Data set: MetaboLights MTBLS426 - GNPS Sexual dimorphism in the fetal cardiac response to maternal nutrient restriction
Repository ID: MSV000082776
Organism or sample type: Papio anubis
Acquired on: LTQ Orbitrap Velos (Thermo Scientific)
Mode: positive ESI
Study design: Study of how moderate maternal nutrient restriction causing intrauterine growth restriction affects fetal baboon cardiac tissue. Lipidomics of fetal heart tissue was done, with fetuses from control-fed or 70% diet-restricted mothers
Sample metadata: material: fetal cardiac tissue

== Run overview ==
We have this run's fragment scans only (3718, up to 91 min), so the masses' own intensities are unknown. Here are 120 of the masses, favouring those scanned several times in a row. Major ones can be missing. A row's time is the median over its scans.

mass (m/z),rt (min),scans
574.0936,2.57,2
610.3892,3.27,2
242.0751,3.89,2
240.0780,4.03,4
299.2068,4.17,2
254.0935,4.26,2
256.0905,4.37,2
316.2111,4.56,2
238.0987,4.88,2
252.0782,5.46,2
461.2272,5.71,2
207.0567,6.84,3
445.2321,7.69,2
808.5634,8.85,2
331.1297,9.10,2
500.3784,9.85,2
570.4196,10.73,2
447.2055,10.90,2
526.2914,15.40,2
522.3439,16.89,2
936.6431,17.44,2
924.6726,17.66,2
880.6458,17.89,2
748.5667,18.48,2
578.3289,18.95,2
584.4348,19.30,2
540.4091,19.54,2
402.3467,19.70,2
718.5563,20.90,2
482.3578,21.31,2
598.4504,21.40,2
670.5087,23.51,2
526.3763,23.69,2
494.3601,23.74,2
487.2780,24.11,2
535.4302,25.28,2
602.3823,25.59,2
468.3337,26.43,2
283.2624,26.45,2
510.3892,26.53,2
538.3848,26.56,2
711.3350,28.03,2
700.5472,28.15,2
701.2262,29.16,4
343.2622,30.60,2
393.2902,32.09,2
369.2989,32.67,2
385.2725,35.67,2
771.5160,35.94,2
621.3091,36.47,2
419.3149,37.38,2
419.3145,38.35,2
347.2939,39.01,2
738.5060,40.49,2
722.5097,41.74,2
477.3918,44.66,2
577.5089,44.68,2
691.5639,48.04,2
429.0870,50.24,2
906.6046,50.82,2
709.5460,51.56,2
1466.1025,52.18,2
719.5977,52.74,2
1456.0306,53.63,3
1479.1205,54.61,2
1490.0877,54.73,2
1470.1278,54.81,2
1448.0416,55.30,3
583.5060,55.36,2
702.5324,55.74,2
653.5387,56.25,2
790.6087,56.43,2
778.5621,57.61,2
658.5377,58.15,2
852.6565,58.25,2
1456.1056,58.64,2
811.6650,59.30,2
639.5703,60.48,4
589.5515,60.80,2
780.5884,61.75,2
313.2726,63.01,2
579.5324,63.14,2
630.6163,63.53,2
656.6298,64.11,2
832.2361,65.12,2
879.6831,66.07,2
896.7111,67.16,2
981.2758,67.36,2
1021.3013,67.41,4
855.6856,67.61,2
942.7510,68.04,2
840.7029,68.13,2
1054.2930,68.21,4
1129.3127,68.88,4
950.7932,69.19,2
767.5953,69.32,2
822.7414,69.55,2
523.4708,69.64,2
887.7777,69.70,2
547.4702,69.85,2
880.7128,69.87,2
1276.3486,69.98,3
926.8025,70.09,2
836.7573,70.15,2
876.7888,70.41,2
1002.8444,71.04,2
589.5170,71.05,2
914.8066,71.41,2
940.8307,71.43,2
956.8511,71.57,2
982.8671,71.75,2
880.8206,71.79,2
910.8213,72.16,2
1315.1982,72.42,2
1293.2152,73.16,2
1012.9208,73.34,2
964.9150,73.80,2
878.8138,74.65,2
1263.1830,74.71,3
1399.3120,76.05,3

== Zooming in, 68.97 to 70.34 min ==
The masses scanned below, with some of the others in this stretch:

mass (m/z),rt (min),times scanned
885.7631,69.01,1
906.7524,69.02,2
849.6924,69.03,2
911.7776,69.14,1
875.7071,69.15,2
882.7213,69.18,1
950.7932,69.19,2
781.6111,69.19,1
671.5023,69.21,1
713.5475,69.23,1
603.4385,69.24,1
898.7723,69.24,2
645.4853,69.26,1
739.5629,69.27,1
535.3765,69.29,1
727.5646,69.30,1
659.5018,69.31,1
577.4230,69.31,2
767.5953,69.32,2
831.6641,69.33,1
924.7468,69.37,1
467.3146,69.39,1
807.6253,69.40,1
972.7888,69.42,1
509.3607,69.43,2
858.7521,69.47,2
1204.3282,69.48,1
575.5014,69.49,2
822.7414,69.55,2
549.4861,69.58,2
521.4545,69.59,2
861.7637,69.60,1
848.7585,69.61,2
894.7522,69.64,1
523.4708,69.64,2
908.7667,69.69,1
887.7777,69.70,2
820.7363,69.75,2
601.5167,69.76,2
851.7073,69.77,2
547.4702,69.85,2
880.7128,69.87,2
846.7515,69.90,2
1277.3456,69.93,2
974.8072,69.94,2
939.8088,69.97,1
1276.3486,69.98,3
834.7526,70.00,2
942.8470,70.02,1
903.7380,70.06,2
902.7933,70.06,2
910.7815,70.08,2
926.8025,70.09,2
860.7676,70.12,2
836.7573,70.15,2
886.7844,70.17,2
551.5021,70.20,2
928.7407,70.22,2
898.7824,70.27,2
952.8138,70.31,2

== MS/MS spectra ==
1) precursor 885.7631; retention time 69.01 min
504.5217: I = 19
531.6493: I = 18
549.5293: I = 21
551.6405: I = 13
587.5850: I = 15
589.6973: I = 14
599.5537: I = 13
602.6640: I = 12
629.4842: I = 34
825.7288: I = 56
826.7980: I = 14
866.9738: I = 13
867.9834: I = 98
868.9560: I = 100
Tentative composition C55H101N2O6+. Another ion of the same compound would help confirm this.

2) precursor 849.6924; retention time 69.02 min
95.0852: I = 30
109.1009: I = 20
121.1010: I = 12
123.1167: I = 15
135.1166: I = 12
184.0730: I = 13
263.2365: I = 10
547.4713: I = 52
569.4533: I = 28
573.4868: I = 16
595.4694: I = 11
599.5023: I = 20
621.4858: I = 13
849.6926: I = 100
Tentative composition C53H94NaO6+.
Annotated peaks: 95.0852 = C7H11+ | 109.1009 = C8H13+ | 121.1010 = C9H13+ | 123.1167 = C9H15+ | 135.1166 = C10H15+ | 263.2365 = C18H31O+ | 621.4858 = C39H66NaO4+ | 849.6926 = precursor

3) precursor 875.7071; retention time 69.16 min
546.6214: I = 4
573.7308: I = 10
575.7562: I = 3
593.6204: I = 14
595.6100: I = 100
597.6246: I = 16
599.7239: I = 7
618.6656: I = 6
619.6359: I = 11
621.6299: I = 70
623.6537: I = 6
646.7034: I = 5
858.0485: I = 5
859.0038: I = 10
The ion is C55H96NaO6+. A better scan would help confirm this.

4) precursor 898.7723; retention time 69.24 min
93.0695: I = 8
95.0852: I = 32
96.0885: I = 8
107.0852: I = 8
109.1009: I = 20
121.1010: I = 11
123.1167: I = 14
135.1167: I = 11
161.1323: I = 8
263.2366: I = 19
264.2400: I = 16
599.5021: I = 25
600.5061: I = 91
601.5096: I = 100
Tentative composition C57H102NO6+. The selected precursor is its M+2 isotope peak.

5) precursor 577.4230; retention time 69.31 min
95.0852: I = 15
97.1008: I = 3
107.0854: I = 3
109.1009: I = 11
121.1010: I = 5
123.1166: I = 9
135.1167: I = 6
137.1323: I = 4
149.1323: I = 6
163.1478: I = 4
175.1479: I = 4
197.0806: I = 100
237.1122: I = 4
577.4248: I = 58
The ion is C38H57O4+. Estimated probability 0.96. Likely class: Prenol lipids.
Annotated peaks: 95.0852 = C7H11+ | 109.1009 = C8H13+ | 121.1010 = C9H13+ | 123.1166 = C9H15+ | 135.1167 = C10H15+ | 149.1323 = C11H17+ | 163.1478 = C12H19+ | 197.0806 = C10H13O4+ | 577.4248 = precursor

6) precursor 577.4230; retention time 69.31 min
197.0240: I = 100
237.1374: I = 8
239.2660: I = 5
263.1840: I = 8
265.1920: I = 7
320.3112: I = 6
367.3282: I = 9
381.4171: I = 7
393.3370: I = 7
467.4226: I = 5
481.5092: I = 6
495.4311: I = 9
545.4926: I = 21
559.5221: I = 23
The ion is C38H57O4+. A better scan would help confirm this. Estimated probability 0.94.
Annotated peaks: 393.3370 = C25H45O3+ (C13H12O lost)

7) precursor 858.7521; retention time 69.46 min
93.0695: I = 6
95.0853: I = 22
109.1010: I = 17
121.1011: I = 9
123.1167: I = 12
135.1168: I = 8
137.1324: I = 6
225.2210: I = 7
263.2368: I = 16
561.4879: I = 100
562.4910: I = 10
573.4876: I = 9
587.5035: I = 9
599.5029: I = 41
Lipid: TG 51:4 (C54H96O6, [M+NH4]+).
Annotated peaks: 93.0695 = C7H9+ | 95.0853 = C7H11+ | 109.1010 = C8H13+ | 121.1011 = C9H13+ | 123.1167 = C9H15+ | 135.1168 = C10H15+ | 137.1324 = C10H17+ | 225.2210 = C15H29O+ | 263.2368 = C18H31O+ | 561.4879 = C36H65O4+ | 573.4876 = C37H65O4+ | 587.5035 = C38H67O4+ | 599.5029 = C39H67O4+

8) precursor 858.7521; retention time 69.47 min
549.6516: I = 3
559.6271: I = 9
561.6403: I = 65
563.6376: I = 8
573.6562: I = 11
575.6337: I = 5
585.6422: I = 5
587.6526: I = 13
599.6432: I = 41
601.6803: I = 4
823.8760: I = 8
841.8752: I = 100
Tentative composition C54H100NO6+.

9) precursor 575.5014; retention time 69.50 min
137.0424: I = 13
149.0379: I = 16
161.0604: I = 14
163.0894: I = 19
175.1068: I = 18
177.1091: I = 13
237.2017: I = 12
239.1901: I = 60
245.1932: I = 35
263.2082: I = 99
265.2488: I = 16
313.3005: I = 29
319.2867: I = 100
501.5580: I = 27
The ion is C37H67O4+. A better scan would help confirm this. Some main peaks are unassigned, so the spectrum may be mixed.

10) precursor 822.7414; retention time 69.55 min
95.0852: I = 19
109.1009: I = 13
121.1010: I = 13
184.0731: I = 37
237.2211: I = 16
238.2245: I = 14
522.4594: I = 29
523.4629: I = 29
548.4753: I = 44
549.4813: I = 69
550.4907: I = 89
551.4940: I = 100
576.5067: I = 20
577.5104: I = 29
By mass alone: 121.1010 C9H13+, 109.1009 C8H13+, 95.0852 C7H11+.

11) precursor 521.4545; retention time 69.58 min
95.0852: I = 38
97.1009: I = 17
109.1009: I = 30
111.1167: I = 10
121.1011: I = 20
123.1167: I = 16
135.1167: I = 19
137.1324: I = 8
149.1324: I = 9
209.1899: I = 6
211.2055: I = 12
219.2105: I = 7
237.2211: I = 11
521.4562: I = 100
Ion C33H61O4+, likely [M+H-H2O]+ of C33H62O5; structure open. Estimated probability 0.95. Likely class: Glycerolipids.
Annotated peaks: 95.0852 = C7H11+ | 97.1009 = C7H13+ | 109.1009 = C8H13+ | 111.1167 = C8H15+ | 121.1011 = C9H13+ | 123.1167 = C9H15+ | 135.1167 = C10H15+ | 137.1324 = C10H17+ | 149.1324 = C11H17+ | 209.1899 = C14H25O+ | 211.2055 = C14H27O+ | 219.2105 = C16H27+ | 237.2211 = C16H29O+ | 521.4562 = precursor

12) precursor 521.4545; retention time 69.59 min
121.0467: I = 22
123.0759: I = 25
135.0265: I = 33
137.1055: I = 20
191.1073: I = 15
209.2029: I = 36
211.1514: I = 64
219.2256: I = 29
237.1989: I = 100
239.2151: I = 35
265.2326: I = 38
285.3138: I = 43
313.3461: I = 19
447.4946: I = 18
The ion is C33H61O4+. A better scan would help confirm this. Some main peaks are unassigned, so the spectrum may be mixed.

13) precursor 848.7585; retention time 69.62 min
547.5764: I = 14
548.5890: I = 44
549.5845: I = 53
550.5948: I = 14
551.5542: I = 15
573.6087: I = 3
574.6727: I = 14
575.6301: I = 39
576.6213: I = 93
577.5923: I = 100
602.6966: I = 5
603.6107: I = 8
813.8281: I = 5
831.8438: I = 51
The ion is C53H100NO6+. Estimated probability 0.92. Likely class: Glycerolipids. The selected precursor is its M+2 isotope peak.

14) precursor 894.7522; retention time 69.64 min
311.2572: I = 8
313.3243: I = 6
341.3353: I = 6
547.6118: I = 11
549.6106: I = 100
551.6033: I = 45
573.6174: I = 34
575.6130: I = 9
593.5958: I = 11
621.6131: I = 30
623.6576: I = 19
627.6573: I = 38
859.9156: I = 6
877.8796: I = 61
Tentative composition C57H100NO6+.

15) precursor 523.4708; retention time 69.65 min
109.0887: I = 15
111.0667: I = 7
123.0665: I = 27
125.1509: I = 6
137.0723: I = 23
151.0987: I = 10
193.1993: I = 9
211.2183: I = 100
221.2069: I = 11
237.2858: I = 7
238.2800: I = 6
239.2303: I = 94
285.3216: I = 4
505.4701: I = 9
The ion is C33H63O4+. A better scan would help confirm this. Some main peaks are unassigned, so the spectrum may be mixed.

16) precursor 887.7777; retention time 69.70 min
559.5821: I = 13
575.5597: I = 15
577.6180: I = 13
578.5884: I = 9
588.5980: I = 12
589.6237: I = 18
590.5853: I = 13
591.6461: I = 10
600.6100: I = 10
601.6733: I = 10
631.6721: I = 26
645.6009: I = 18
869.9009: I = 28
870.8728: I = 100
Tentative composition C55H103N2O6+. Another ion of the same compound would help confirm this.

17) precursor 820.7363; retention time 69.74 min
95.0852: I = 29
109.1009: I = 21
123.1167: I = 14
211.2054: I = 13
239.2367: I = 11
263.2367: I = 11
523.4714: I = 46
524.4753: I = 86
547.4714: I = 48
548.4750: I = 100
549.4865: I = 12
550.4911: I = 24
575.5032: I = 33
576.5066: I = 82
triacylglycerol; TG 48:2; C51H94O6; [M+NH4]+. Sum composition; the individual chains are not resolved.
Annotated peaks: 95.0852 = C7H11+ | 109.1009 = C8H13+ | 123.1167 = C9H15+ | 211.2054 = C14H27O+ | 239.2367 = C16H31O+ | 263.2367 = C18H31O+ | 523.4714 = C33H63O4+ | 547.4714 = C35H63O4+ | 549.4865 = C35H65O4+ | 575.5032 = C37H67O4+

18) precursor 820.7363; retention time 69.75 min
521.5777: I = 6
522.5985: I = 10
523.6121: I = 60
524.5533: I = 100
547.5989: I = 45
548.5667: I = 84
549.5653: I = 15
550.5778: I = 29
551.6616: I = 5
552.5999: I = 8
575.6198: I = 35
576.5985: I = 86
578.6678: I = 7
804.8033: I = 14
Tentative composition C51H98NO6+.

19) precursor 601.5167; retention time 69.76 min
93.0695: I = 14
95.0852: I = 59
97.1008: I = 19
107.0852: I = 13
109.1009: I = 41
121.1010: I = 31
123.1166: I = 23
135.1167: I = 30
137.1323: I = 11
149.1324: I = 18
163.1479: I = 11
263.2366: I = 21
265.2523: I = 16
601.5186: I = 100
Ion C39H69O4+, likely [M+H-H2O]+ of C39H70O5; structure open. Estimated probability 0.85.
Annotated peaks: 93.0695 = C7H9+ | 95.0852 = C7H11+ | 97.1008 = C7H13+ | 107.0852 = C8H11+ | 109.1009 = C8H13+ | 121.1010 = C9H13+ | 123.1166 = C9H15+ | 135.1167 = C10H15+ | 137.1323 = C10H17+ | 149.1324 = C11H17+ | 163.1479 = C12H19+ | 263.2366 = C18H31O+ | 265.2523 = C18H33O+ | 601.5186 = precursor

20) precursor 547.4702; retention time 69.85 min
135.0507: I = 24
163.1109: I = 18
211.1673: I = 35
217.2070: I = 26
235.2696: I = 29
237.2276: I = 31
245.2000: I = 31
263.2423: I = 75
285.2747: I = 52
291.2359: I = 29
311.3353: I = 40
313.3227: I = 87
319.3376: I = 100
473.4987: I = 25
The ion is C35H63O4+. A better scan would help confirm this. Some main peaks are unassigned, so the spectrum may be mixed.

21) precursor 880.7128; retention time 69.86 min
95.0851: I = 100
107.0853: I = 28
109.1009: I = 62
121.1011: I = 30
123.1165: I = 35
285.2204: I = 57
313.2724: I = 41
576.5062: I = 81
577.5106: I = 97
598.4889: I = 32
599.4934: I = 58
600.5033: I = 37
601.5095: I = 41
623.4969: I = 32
Tentative composition C52H99NO7P+. Estimated probability 0.80. Likely class: Glycerophospholipids.
Annotated peaks: 95.0851 = C7H11+ | 107.0853 = C8H11+ | 109.1009 = C8H13+ | 121.1011 = C9H13+ | 123.1165 = C9H15+ | 285.2204 = C20H29O+ | 313.2724 = C19H37O3+ | 599.4934 = C38H65NO4+• | 623.4969 = C34H72O7P+

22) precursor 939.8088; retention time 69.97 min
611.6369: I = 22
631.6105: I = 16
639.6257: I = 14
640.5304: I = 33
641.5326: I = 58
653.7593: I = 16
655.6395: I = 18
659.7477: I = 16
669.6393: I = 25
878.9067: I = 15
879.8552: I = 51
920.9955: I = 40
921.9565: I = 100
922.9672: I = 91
Tentative composition C59H107N2O6+. Another ion of the same compound would help confirm this.

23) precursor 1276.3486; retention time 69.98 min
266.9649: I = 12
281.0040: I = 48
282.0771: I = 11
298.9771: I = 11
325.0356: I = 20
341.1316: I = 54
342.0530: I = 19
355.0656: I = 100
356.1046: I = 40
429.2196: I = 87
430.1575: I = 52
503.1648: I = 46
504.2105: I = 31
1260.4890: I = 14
Reads as siloxane background ion. A better scan would help confirm this. Estimated probability 0.93.

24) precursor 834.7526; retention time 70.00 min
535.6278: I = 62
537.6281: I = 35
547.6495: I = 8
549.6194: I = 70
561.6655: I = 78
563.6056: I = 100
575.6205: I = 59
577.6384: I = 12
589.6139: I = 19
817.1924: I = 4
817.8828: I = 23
The ion is C52H100NO6+. A better scan would help confirm this.

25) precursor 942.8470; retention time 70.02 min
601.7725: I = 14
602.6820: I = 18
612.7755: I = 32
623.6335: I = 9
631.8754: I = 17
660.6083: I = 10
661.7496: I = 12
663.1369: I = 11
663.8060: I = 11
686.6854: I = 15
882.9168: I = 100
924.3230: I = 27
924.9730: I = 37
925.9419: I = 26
Tentative composition C60H112NO6+. Some main peaks are unassigned, so the spectrum may be mixed.

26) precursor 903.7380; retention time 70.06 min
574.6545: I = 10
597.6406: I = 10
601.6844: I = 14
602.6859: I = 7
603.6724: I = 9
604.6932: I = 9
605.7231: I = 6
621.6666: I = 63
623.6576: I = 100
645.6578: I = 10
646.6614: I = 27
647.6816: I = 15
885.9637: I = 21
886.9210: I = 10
The ion is C57H100NaO6+. A better scan would help confirm this.

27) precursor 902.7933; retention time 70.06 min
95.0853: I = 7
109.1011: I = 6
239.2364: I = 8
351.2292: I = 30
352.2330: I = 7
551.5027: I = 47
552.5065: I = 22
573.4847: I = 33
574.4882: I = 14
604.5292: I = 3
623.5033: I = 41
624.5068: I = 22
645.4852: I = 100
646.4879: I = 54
By mass alone: 109.1011 C8H13+, 95.0853 C7H11+.

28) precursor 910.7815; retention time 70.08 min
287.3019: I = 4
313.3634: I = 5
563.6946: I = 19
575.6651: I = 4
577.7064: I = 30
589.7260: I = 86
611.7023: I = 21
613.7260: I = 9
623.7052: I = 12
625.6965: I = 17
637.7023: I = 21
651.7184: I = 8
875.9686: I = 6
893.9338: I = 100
Tentative composition C58H104NO6+.

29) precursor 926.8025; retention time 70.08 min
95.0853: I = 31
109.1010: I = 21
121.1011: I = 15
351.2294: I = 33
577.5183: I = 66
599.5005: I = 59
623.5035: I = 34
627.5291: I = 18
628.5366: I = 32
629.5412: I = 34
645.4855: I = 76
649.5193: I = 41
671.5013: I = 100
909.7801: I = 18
Neutral losses: NH3 to 909.7801. By mass alone: 121.1011 C9H13+, 109.1010 C8H13+, 95.0853 C7H11+.

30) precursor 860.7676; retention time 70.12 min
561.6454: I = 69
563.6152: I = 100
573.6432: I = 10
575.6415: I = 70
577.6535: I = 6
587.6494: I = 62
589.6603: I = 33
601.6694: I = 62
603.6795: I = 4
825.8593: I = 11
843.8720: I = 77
Tentative composition C54H102NO6+.

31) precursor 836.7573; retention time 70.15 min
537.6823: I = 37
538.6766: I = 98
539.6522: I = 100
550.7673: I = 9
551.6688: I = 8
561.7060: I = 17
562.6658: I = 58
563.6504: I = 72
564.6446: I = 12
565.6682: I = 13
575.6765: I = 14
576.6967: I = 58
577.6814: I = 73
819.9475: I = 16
Tentative composition C52H100NO6+. The selected precursor is its M+2 isotope peak.

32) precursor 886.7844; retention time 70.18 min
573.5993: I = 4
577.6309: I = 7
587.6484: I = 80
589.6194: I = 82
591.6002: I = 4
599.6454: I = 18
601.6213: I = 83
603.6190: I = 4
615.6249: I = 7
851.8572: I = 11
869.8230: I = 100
Tentative composition C56H104NO6+.

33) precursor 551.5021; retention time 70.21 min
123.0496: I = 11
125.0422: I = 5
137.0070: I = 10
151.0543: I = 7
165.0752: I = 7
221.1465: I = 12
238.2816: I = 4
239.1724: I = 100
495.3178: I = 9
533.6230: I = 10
The ion is C35H67O4+. A better scan would help confirm this. Some main peaks are unassigned, so the spectrum may be mixed.

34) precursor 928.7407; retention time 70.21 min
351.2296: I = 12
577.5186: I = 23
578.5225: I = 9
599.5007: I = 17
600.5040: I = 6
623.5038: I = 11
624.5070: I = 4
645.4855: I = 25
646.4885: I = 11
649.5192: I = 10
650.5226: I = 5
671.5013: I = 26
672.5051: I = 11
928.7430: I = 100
Tentative composition C59H100NaO6+.

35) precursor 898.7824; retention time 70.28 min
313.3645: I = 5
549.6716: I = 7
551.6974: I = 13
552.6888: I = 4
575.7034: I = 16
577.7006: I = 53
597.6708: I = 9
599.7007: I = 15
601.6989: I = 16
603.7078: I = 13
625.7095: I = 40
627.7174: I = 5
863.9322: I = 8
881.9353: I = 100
Tentative composition C57H104NO6+. Some main peaks are unassigned, so the spectrum may be mixed.

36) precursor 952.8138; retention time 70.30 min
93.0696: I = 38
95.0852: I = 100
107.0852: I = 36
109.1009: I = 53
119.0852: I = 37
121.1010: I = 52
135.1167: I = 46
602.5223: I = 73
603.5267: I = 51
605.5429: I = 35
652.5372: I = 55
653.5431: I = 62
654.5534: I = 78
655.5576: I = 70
By mass alone: 135.1167 C10H15+, 121.1010 C9H13+, 119.0852 C9H11+, 109.1009 C8H13+, 107.0852 C8H11+, 95.0852 C7H11+, 93.0696 C7H9+.

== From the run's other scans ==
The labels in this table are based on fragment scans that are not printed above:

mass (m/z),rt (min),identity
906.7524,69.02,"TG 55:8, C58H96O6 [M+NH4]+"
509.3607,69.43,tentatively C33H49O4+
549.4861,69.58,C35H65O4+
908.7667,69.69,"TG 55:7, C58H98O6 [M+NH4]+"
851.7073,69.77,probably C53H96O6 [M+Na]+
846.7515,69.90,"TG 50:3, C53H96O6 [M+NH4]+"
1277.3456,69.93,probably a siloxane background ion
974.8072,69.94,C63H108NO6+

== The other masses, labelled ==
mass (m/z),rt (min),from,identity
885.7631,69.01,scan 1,tentatively C55H101N2O6+
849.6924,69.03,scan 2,tentatively C53H94NaO6+
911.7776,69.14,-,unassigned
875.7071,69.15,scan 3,probably C55H96NaO6+
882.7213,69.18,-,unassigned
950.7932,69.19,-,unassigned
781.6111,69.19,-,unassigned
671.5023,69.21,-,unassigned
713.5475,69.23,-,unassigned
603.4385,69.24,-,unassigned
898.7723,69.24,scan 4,perhaps an isotope peak of C57H102NO6+
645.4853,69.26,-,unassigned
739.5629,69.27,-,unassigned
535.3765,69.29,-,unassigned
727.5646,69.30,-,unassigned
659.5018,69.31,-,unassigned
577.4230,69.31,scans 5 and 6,C38H57O4+
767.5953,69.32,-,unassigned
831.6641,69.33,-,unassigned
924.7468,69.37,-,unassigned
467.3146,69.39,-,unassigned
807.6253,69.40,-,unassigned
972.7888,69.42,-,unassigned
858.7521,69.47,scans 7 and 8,"TG 51:4, C54H96O6 [M+NH4]+"
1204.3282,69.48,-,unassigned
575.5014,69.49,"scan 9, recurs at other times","probably C37H67O4+ (the spectrum may be mixed) (perhaps background, or a peak's tail)"
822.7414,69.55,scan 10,unassigned
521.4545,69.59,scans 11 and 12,probably C33H62O5 [M+H-H2O]+
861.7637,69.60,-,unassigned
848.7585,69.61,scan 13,perhaps an isotope peak of C53H100NO6+
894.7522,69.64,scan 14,tentatively C57H100NO6+
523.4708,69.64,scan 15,probably C33H63O4+ (the spectrum may be mixed)
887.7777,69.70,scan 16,tentatively C55H103N2O6+
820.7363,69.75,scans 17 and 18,"TG 48:2, C51H94O6 [M+NH4]+"
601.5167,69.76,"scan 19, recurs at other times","probably C39H70O5 [M+H-H2O]+ (perhaps background, or a peak's tail)"
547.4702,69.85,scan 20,probably C35H63O4+ (the spectrum may be mixed)
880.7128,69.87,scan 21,tentatively C52H99NO7P+
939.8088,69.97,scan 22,tentatively C59H107N2O6+
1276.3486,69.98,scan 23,probably a siloxane background ion
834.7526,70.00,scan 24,probably C52H100NO6+
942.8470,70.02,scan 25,tentatively C60H112NO6+ (the spectrum may be mixed)
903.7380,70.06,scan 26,probably C57H100NaO6+
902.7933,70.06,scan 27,unassigned
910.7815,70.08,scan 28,tentatively C58H104NO6+
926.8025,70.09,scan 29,unassigned
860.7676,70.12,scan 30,tentatively C54H102NO6+
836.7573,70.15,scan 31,perhaps an isotope peak of C52H100NO6+
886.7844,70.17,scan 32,tentatively C56H104NO6+
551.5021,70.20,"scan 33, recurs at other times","probably C35H67O4+ (the spectrum may be mixed) (perhaps background, or a peak's tail)"
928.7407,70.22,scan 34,perhaps an isotope peak of C59H100NaO6+
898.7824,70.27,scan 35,tentatively C57H104NO6+ (the spectrum may be mixed)
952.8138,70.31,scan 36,unassigned